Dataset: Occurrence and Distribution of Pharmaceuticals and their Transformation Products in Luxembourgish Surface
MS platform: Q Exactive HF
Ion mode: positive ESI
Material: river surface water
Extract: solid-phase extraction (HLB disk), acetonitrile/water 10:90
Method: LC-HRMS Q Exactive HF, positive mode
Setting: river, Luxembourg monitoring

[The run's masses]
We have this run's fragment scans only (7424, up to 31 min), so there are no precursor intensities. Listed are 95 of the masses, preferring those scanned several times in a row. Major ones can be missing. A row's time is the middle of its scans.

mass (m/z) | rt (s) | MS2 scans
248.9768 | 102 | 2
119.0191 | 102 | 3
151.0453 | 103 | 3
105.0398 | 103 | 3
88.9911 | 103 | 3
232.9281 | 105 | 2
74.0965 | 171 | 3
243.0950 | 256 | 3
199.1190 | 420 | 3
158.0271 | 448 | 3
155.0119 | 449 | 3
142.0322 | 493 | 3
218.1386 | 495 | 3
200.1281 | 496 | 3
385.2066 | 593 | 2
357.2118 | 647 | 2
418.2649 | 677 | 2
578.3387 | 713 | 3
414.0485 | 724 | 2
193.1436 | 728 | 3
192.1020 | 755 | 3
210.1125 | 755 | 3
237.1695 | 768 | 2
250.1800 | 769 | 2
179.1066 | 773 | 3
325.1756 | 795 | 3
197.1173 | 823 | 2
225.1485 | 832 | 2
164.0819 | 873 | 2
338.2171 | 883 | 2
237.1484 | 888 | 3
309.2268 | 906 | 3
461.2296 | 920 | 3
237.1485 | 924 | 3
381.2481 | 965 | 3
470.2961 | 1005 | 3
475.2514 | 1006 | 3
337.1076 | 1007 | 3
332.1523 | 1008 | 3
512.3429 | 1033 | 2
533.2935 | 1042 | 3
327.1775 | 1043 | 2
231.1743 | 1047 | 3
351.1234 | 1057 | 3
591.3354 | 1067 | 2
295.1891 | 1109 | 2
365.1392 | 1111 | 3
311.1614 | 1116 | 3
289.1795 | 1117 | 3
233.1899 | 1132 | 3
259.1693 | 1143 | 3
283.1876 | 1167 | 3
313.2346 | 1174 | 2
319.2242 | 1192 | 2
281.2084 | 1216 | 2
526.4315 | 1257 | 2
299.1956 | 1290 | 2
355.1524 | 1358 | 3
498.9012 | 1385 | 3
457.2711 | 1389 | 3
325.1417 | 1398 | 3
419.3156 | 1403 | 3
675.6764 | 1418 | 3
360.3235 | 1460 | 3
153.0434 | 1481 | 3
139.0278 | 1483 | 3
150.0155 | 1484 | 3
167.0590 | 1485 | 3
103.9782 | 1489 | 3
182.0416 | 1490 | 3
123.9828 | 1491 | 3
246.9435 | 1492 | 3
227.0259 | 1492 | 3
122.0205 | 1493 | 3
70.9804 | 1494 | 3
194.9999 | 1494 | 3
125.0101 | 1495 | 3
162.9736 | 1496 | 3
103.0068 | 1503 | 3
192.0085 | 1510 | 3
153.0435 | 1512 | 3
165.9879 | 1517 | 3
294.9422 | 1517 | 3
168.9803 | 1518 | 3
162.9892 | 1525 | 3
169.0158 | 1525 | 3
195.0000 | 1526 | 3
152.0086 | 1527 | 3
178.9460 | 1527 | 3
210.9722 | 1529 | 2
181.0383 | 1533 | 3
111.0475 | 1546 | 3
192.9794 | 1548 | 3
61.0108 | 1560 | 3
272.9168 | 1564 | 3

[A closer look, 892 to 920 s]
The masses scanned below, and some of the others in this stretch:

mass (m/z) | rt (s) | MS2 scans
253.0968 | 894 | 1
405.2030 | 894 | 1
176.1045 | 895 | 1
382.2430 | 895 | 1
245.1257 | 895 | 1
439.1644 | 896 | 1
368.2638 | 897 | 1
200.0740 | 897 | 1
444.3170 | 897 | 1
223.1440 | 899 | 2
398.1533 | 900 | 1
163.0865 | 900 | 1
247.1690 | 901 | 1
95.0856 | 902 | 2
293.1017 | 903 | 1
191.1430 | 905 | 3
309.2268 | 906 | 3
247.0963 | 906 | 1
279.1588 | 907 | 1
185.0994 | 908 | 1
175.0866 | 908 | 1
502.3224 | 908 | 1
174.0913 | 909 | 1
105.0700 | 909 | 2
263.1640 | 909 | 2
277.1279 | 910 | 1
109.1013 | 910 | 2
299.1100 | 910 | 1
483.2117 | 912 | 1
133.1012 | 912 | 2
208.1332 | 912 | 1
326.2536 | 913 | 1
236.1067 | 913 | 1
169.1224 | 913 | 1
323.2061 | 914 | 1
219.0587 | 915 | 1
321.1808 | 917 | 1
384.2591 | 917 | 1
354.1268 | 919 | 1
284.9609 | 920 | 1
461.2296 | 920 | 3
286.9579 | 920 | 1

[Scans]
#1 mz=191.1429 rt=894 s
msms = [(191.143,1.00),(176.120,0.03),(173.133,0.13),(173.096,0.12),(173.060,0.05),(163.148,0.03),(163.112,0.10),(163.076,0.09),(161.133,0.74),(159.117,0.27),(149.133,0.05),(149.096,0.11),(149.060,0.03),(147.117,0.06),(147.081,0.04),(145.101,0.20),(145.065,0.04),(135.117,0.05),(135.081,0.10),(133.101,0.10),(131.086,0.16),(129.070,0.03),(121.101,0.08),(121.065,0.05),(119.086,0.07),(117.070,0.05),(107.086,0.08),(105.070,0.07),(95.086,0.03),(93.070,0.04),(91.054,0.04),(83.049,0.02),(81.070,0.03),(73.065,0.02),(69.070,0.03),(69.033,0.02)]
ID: The ion is C13H19O+.
Peak formulas, by exact mass:
  69.070 C5H9+
  91.054 C7H7+
  93.070 C7H9+ (loss of C6H10O)
  105.070 C8H9+ (loss of C5H10O)
  107.086 C8H11+ (loss of C5H8O)
  117.070 C9H9+ (loss of C4H10O)
  119.086 C9H11+ (loss of C4H8O)
  121.065 C8H9O+ (loss of C5H10)
  121.101 C9H13+ (loss of C4H6O)
  131.086 C10H11+ (loss of C3H8O)
  133.101 C10H13+ (loss of C3H6O)
  135.081 C9H11O+ (loss of C4H8)
  135.117 C10H15+ (loss of C3H4O)
  145.101 C11H13+ (loss of C2H6O)
  147.081 C10H11O+ (loss of C3H8)
  147.117 C11H15+ (loss of C2H4O)
  149.096 C10H13O+ (loss of C3H6)
  149.133 C11H17+ (loss of C2H2O)
  159.117 C12H15+ (loss of CH4O)
  161.133 C12H17+ (loss of CH2O)
  163.112 C11H15O+ (loss of C2H4)
  163.148 C12H19+ (loss of CO)
  173.133 C13H17+ (loss of H2O)
  191.143 C13H19O+ (precursor)

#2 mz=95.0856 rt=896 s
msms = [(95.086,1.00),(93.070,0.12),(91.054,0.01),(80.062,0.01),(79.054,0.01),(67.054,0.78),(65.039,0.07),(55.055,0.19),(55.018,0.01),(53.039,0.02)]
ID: The ion is C7H11+.
Peak formulas, by exact mass:
  55.055 C4H7+ (loss of C3H4)
  65.039 C5H5+ (loss of C2H6)
  67.054 C5H7+ (loss of C2H4)
  95.086 C7H11+ (precursor)

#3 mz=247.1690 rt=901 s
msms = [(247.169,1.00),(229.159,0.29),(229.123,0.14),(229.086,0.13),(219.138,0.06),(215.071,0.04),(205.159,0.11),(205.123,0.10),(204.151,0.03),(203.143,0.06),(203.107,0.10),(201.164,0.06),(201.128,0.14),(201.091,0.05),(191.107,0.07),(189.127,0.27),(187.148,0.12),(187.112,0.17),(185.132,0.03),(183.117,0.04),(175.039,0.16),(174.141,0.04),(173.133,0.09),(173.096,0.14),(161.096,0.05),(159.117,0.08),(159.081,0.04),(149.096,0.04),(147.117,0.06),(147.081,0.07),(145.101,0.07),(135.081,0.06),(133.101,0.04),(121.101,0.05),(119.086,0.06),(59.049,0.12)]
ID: The ion is C16H23O2+.
Peak formulas, by exact mass:
  59.049 C3H7O+
  119.086 C9H11+
  121.101 C9H13+
  133.101 C10H13+
  135.081 C9H11O+
  145.101 C11H13+
  147.081 C10H11O+
  147.117 C11H15+
  149.096 C10H13O+ (loss of C6H10O)
  159.081 C11H11O+ (loss of C5H12O)
  159.117 C12H15+ (loss of C4H8O2)
  161.096 C11H13O+ (loss of C5H10O)
  173.096 C12H13O+ (loss of C4H10O)
  173.133 C13H17+ (loss of C3H6O2)
  174.141 C13H18+•
  183.117 C14H15+
  185.132 C14H17+ (loss of C2H6O2)
  187.112 C13H15O+ (loss of C3H8O)
  187.148 C14H19+ (loss of C2H4O2)
  189.127 C13H17O+ (loss of C3H6O)
  191.107 C12H15O2+ (loss of C4H8)
  201.128 C14H17O+ (loss of C2H6O)
  201.164 C15H21+ (loss of CH2O2)
  203.107 C13H15O2+ (loss of C3H8)
  203.143 C14H19O+ (loss of C2H4O)
  204.151 C14H20O+•
  205.123 C13H17O2+ (loss of C3H6)
  205.159 C14H21O+ (loss of C2H2O)
  219.138 C14H19O2+ (loss of C2H4)
  229.159 C16H21O+ (loss of H2O)
  247.169 C16H23O2+ (precursor)

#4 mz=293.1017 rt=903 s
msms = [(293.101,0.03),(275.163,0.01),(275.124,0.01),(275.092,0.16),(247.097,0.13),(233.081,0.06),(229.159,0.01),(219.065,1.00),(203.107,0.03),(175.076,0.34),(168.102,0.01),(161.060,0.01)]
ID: The ion is C15H17O6+.
Peak formulas, by exact mass:
  175.076 C11H11O2+
  219.065 C12H11O4+ (loss of C3H6O2)
  233.081 C13H13O4+ (loss of C2H4O2)
  247.097 C14H15O4+ (loss of CH2O2)
  275.092 C15H15O5+ (loss of H2O)
  293.101 C15H17O6+ (precursor)

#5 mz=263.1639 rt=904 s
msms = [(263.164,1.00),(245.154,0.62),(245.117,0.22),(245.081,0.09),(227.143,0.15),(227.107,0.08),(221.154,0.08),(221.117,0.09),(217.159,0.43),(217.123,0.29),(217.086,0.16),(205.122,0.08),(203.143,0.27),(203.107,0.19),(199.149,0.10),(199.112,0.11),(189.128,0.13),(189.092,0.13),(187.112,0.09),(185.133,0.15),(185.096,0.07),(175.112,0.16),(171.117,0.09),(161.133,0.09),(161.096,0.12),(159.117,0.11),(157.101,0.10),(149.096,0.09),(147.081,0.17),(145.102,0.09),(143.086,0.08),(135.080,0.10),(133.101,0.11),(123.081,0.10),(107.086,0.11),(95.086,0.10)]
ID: The ion is C16H23O3+.
Peak formulas, by exact mass:
  95.086 C7H11+
  107.086 C8H11+
  123.081 C8H11O+
  133.101 C10H13+
  135.080 C9H11O+
  143.086 C11H11+
  145.102 C11H13+
  147.081 C10H11O+
  149.096 C10H13O+
  157.101 C12H13+
  159.117 C12H15+
  161.096 C11H13O+
  161.133 C12H17+
  171.117 C13H15+ (loss of C3H8O3)
  175.112 C12H15O+ (loss of C4H8O2)
  185.096 C13H13O+
  185.133 C14H17+ (loss of C2H6O3)
  187.112 C13H15O+ (loss of C3H8O2)
  189.092 C12H13O2+ (loss of C4H10O)
  189.128 C13H17O+ (loss of C3H6O2)
  199.112 C14H15O+
  199.149 C15H19+ (loss of CH2O2 + H2O)
  203.107 C13H15O2+ (loss of C3H8O)
  203.143 C14H19O+ (loss of C2H4O2)
  205.122 C13H17O2+ (loss of C3H6O)
  217.123 C14H17O2+ (loss of C2H6O)
  217.159 C15H21O+ (loss of CH2O2)
  221.117 C13H17O3+ (loss of C3H6)
  221.154 C14H21O2+ (loss of C2H2O)
  227.143 C16H19O+ (loss of 2 H2O)
  245.154 C16H21O2+ (loss of H2O)
  263.164 C16H23O3+ (precursor)

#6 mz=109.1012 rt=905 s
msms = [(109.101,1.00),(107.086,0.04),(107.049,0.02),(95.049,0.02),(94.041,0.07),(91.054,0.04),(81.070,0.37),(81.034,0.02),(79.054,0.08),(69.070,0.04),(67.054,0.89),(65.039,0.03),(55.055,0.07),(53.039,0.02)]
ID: The ion is C8H13+.
Peak formulas, by exact mass:
  55.055 C4H7+ (loss of C4H6)
  67.054 C5H7+ (loss of C3H6)
  69.070 C5H9+ (loss of C3H4)
  79.054 C6H7+ (loss of C2H6)
  81.070 C6H9+ (loss of C2H4)
  109.101 C8H13+ (precursor)

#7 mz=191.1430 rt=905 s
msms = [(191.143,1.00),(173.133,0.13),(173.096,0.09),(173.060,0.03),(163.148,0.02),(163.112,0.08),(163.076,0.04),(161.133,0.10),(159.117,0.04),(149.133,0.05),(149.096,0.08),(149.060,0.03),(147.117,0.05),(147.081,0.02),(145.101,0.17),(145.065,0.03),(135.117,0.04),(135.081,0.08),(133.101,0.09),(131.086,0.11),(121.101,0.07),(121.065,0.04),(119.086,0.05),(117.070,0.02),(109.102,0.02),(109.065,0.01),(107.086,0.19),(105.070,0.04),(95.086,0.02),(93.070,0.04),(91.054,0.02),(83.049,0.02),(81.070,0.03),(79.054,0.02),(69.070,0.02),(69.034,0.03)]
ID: The ion is C13H19O+.
Peak formulas, by exact mass:
  69.034 C4H5O+
  69.070 C5H9+
  79.054 C6H7+
  81.070 C6H9+
  83.049 C5H7O+
  91.054 C7H7+
  93.070 C7H9+ (loss of C6H10O)
  95.086 C7H11+ (loss of C6H8O)
  105.070 C8H9+ (loss of C5H10O)
  107.086 C8H11+ (loss of C5H8O)
  109.065 C7H9O+ (loss of C6H10)
  109.102 C8H13+ (loss of C5H6O)
  117.070 C9H9+ (loss of C4H10O)
  119.086 C9H11+ (loss of C4H8O)
  121.065 C8H9O+ (loss of C5H10)
  121.101 C9H13+ (loss of C4H6O)
  131.086 C10H11+ (loss of C3H8O)
  133.101 C10H13+ (loss of C3H6O)
  135.081 C9H11O+ (loss of C4H8)
  135.117 C10H15+ (loss of C3H4O)
  145.101 C11H13+ (loss of C2H6O)
  147.081 C10H11O+ (loss of C3H8)
  147.117 C11H15+ (loss of C2H4O)
  149.096 C10H13O+ (loss of C3H6)
  149.133 C11H17+ (loss of C2H2O)
  159.117 C12H15+ (loss of CH4O)
  161.133 C12H17+ (loss of CH2O)
  163.112 C11H15O+ (loss of C2H4)
  163.148 C12H19+ (loss of CO)
  173.133 C13H17+ (loss of H2O)
  191.143 C13H19O+ (precursor)

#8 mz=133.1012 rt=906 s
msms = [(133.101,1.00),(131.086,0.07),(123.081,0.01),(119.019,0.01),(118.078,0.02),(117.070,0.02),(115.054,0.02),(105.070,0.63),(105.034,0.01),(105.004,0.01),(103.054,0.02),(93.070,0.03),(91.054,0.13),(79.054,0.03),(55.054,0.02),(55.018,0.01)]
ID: The ion is C10H13+.
Peak formulas, by exact mass:
  79.054 C6H7+ (loss of C4H6)
  91.054 C7H7+ (loss of C3H6)
  93.070 C7H9+ (loss of C3H4)
  105.070 C8H9+ (loss of C2H4)
  133.101 C10H13+ (precursor)

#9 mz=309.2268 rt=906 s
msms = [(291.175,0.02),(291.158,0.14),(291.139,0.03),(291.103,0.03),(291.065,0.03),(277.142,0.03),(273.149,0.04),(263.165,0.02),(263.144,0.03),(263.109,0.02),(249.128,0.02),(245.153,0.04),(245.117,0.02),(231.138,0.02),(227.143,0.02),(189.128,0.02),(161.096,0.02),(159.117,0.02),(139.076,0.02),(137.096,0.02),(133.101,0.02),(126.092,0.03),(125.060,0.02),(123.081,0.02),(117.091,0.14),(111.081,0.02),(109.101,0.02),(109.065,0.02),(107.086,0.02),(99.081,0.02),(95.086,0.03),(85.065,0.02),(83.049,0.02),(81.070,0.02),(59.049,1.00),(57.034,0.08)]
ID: Ion C15H33O6+, likely [M+H]+ of C15H32O6; structure open.
Peak formulas, by exact mass:
  57.034 C3H5O+
  59.049 C3H7O+
  117.091 C6H13O2+

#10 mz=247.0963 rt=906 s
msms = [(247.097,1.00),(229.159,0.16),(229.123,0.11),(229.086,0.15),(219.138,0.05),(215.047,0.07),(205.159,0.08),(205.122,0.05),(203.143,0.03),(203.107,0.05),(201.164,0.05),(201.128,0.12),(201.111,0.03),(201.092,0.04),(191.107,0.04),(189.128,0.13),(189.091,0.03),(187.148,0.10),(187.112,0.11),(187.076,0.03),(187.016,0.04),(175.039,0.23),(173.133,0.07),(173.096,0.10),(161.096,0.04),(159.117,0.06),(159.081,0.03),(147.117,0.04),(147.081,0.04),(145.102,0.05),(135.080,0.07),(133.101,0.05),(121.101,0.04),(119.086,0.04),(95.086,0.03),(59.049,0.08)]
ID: The ion is C14H15O4+.
Peak formulas, by exact mass:
  59.049 C3H7O+
  95.086 C7H11+
  119.086 C9H11+
  133.101 C10H13+
  135.080 C9H11O+
  145.102 C11H13+
  147.081 C10H11O+
  147.117 C11H15+ (loss of C3O4)
  159.081 C11H11O+ (loss of C3H4O3)
  159.117 C12H15+ (loss of C2O4)
  161.096 C11H13O+ (loss of C3H2O3)
  173.096 C12H13O+ (loss of C2H2O3)
  175.039 C10H7O3+ (loss of C4H8O)
  187.076 C12H11O2+ (loss of C2H4O2)
  189.091 C12H13O2+ (loss of C2H2O2)
  191.107 C12H15O2+ (loss of C2O2)
  201.092 C13H13O2+ (loss of CH2O2)
  203.107 C13H15O2+ (loss of CO2)
  229.086 C14H13O3+ (loss of H2O)
  247.097 C14H15O4+ (precursor)

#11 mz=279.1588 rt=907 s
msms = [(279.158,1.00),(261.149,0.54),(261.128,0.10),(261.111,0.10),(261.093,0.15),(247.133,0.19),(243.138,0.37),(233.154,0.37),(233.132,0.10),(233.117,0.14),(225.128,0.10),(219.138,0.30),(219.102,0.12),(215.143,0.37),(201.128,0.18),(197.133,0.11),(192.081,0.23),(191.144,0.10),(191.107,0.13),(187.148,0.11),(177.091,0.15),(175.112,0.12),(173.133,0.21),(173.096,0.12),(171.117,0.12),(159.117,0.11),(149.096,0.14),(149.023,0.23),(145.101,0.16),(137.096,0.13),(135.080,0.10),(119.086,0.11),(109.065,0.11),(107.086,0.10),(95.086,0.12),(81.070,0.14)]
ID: Ion C16H23O4+, likely [M+H]+ of C16H22O4; structure open.
Peak formulas, by exact mass:
  81.070 C6H9+
  95.086 C7H11+
  107.086 C8H11+
  109.065 C7H9O+
  119.086 C9H11+
  135.080 C9H11O+
  137.096 C9H13O+
  145.101 C11H13+
  149.023 C8H5O3+
  149.096 C10H13O+
  159.117 C12H15+
  171.117 C13H15+
  173.096 C12H13O+
  173.133 C13H17+
  175.112 C12H15O+
  177.091 C11H13O2+
  187.148 C14H19+ (loss of C2H4O4)
  191.107 C12H15O2+ (loss of C4H8O2)
  191.144 C13H19O+ (loss of C3H4O3)
  197.133 C15H17+
  201.128 C14H17O+ (loss of C2H6O3)
  215.143 C15H19O+ (loss of CH2O2 + H2O)
  219.102 C13H15O3+ (loss of C3H8O)
  219.138 C14H19O2+ (loss of C2H4O2)
  225.128 C16H17O+ (loss of 3 H2O)
  233.117 C14H17O3+ (loss of C2H6O)
  233.154 C15H21O2+ (loss of CH2O2)
  243.138 C16H19O2+ (loss of 2 H2O)
  247.133 C15H19O3+ (loss of CH4O)
  261.149 C16H21O3+ (loss of H2O)
  279.158 C16H23O4+ (precursor)

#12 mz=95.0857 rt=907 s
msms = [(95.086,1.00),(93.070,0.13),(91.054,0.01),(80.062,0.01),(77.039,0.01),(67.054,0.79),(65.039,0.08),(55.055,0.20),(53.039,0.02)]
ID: The ion is C7H11+. Possibly formed in the source.
Peak formulas, by exact mass:
  55.055 C4H7+ (loss of C3H4)
  65.039 C5H5+ (loss of C2H6)
  67.054 C5H7+ (loss of C2H4)
  95.086 C7H11+ (precursor)

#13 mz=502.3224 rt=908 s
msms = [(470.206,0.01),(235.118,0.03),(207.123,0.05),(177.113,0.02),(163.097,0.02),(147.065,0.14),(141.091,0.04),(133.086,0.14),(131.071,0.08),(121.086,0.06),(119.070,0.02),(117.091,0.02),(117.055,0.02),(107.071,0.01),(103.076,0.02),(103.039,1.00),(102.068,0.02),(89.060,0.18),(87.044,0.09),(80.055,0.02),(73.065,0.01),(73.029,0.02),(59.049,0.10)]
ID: Ion C22H48NO11+, likely [M+NH4]+ of C22H44O11; structure open.
Ranked candidates for C22H44O11 [M+NH4]+:
  0.34 CC(C)(C)OC(=O)COCCOCCOCCOCCOCCOCCOCCOCCO
  0.06 COCCOCCOCCOCCOCCOCCOCCOCCOCC(=O)OC(C)C (in silico)
  0.60 none of these
Peak formulas, by exact mass:
  59.049 C3H7O+
  87.044 C4H7O2+
  89.060 C4H9O2+
  103.039 C4H7O3+
  121.086 C5H13O3+
  131.071 C6H11O3+
  133.086 C6H13O3+
  147.065 C6H11O4+
  207.123 C9H19O5+

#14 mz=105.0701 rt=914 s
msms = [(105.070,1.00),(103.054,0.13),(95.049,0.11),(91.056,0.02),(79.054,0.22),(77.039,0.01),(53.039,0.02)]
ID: The ion is C8H9+.
Peak formulas, by exact mass:
  53.039 C4H5+ (loss of C4H4)
  77.039 C6H5+ (loss of C2H4)
  79.054 C6H7+ (loss of C2H2)
  105.070 C8H9+ (precursor)

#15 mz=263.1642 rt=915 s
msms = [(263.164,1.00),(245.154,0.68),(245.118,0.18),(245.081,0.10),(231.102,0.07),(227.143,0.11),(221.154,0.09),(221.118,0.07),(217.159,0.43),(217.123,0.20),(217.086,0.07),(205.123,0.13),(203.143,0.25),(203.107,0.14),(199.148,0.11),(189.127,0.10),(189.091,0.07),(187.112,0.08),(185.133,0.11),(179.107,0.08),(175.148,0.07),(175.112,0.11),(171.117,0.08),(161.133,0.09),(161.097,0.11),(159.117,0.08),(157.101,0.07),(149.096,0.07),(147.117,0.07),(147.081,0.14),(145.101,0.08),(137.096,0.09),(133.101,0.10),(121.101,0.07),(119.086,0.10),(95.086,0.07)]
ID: Level 3: related to the [M+H]+ ion of Terrecyclic Acid, C=C1C(=O)CC2C3CCC(C(=O)O)C12CC3(C)C, with +CH2 (+14.0157 Da). Formula C16H22O3, [M+H]+. The formula is firmer than the structure.
Peak formulas, by exact mass:
  95.086 C7H11+
  119.086 C9H11+
  121.101 C9H13+
  133.101 C10H13+
  137.096 C9H13O+
  145.101 C11H13+
  147.081 C10H11O+
  147.117 C11H15+
  157.101 C12H13+
  159.117 C12H15+
  161.097 C11H13O+
  161.133 C12H17+
  171.117 C13H15+ (loss of C3H8O3)
  175.112 C12H15O+ (loss of C4H8O2)
  175.148 C13H19+ (loss of C3H4O3)
  179.107 C11H15O2+ (loss of C5H8O)
  185.133 C14H17+ (loss of C2H6O3)
  187.112 C13H15O+ (loss of C3H8O2)
  189.091 C12H13O2+ (loss of C4H10O)
  189.127 C13H17O+ (loss of C3H6O2)
  199.148 C15H19+ (loss of CH2O2 + H2O)
  203.143 C14H19O+ (loss of C2H4O2)
  217.159 C15H21O+ (loss of CH2O2)
  221.154 C14H21O2+ (loss of C2H2O)
  227.143 C16H19O+ (loss of 2 H2O)
  245.154 C16H21O2+ (loss of H2O)
  263.164 C16H23O3+ (precursor)

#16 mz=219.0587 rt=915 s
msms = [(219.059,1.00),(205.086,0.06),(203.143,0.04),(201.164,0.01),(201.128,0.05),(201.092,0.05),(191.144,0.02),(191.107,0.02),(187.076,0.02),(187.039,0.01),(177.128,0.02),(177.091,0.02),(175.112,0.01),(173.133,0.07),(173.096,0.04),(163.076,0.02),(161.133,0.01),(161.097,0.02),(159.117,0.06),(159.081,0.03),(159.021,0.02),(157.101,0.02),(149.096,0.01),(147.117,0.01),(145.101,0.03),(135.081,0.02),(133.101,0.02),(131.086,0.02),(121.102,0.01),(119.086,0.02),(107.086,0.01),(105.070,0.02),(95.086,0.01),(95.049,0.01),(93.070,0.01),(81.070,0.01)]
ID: Low-mass fragments fit 131.086 C10H11+, 119.086 C9H11+, 107.086 C8H11+, 105.070 C8H9+, 93.070 C7H9+, 81.070 C6H9+.

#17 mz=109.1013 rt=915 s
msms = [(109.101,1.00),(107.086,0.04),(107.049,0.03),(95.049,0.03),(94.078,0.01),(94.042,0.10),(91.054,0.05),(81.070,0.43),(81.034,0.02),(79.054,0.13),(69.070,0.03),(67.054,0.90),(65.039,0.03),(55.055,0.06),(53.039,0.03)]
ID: The ion is C8H13+.
Peak formulas, by exact mass:
  55.055 C4H7+ (loss of C4H6)
  67.054 C5H7+ (loss of C3H6)
  79.054 C6H7+ (loss of C2H6)
  81.070 C6H9+ (loss of C2H4)
  109.101 C8H13+ (precursor)

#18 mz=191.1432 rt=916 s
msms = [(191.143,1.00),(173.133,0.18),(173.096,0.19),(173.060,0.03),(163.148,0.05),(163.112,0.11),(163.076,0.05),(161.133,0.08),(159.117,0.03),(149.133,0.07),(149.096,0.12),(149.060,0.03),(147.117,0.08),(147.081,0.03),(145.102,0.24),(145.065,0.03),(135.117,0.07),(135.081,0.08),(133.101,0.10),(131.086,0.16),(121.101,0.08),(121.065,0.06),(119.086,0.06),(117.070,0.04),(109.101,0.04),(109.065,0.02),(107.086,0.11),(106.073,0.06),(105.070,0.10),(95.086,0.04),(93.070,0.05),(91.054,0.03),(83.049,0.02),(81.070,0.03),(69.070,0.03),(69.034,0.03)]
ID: The ion is C13H19O+.
Peak formulas, by exact mass:
  69.034 C4H5O+
  69.070 C5H9+
  81.070 C6H9+
  83.049 C5H7O+
  91.054 C7H7+
  93.070 C7H9+ (loss of C6H10O)
  95.086 C7H11+ (loss of C6H8O)
  105.070 C8H9+ (loss of C5H10O)
  107.086 C8H11+ (loss of C5H8O)
  109.065 C7H9O+ (loss of C6H10)
  109.101 C8H13+ (loss of C5H6O)
  117.070 C9H9+ (loss of C4H10O)
  119.086 C9H11+ (loss of C4H8O)
  121.065 C8H9O+ (loss of C5H10)
  121.101 C9H13+ (loss of C4H6O)
  131.086 C10H11+ (loss of C3H8O)
  133.101 C10H13+ (loss of C3H6O)
  135.081 C9H11O+ (loss of C4H8)
  135.117 C10H15+ (loss of C3H4O)
  145.102 C11H13+ (loss of C2H6O)
  147.081 C10H11O+ (loss of C3H8)
  147.117 C11H15+ (loss of C2H4O)
  149.096 C10H13O+ (loss of C3H6)
  149.133 C11H17+ (loss of C2H2O)
  159.117 C12H15+ (loss of CH4O)
  161.133 C12H17+ (loss of CH2O)
  163.112 C11H15O+ (loss of C2H4)
  163.148 C12H19+ (loss of CO)
  173.133 C13H17+ (loss of H2O)
  191.143 C13H19O+ (precursor)

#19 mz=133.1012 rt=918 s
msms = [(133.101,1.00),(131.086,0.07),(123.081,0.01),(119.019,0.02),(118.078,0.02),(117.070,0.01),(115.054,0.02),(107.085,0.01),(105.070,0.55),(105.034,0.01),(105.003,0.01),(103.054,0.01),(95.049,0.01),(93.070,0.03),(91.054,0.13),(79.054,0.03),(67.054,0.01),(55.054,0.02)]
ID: The ion is C10H13+.
Peak formulas, by exact mass:
  79.054 C6H7+ (loss of C4H6)
  91.054 C7H7+ (loss of C3H6)
  93.070 C7H9+ (loss of C3H4)
  105.070 C8H9+ (loss of C2H4)
  133.101 C10H13+ (precursor)

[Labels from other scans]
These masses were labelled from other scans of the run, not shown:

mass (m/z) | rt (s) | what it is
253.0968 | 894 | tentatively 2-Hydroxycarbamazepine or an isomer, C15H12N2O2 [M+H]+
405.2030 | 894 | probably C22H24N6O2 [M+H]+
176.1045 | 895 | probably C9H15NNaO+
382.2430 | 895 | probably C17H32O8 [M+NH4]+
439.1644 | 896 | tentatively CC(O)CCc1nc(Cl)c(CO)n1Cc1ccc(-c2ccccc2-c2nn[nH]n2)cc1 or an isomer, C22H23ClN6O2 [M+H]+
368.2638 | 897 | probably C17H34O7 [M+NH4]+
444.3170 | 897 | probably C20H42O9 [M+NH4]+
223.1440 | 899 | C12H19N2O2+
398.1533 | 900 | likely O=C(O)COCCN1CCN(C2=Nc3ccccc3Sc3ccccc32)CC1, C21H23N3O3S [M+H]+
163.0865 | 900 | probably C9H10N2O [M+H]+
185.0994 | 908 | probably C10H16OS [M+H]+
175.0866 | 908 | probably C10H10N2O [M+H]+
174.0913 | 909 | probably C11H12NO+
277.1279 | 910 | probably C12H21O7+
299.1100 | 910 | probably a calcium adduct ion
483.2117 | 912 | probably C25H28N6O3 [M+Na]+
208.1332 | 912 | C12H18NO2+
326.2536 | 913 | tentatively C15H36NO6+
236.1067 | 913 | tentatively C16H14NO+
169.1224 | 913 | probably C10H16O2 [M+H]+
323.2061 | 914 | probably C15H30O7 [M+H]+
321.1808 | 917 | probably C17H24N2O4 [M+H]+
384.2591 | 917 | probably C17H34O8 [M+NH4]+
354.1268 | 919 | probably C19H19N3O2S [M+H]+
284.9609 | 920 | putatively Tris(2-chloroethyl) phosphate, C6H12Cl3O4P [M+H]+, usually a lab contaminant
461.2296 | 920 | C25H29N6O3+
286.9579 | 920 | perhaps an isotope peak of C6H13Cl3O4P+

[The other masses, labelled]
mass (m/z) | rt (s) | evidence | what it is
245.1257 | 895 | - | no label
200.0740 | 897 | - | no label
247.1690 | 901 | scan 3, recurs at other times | C16H23O2+ (perhaps background, or a peak's tail)
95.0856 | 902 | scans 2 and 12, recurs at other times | C7H11+ (perhaps background, or a peak's tail)
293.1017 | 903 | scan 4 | C15H17O6+
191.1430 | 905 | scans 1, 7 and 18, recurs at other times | C13H19O+ (perhaps background, or a peak's tail)
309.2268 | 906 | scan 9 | probably C15H32O6 [M+H]+
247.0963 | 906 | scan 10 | C14H15O4+
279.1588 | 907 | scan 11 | probably C16H22O4 [M+H]+
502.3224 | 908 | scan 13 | probably C22H44O11 [M+NH4]+
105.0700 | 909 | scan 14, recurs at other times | C8H9+ (perhaps background, or a peak's tail)
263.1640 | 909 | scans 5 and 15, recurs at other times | probably C16H22O3 [M+H]+ (perhaps background, or a peak's tail)
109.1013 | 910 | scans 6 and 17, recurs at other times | C8H13+ (perhaps background, or a peak's tail)
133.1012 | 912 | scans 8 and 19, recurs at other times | C10H13+ (perhaps background, or a peak's tail)
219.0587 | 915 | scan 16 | no label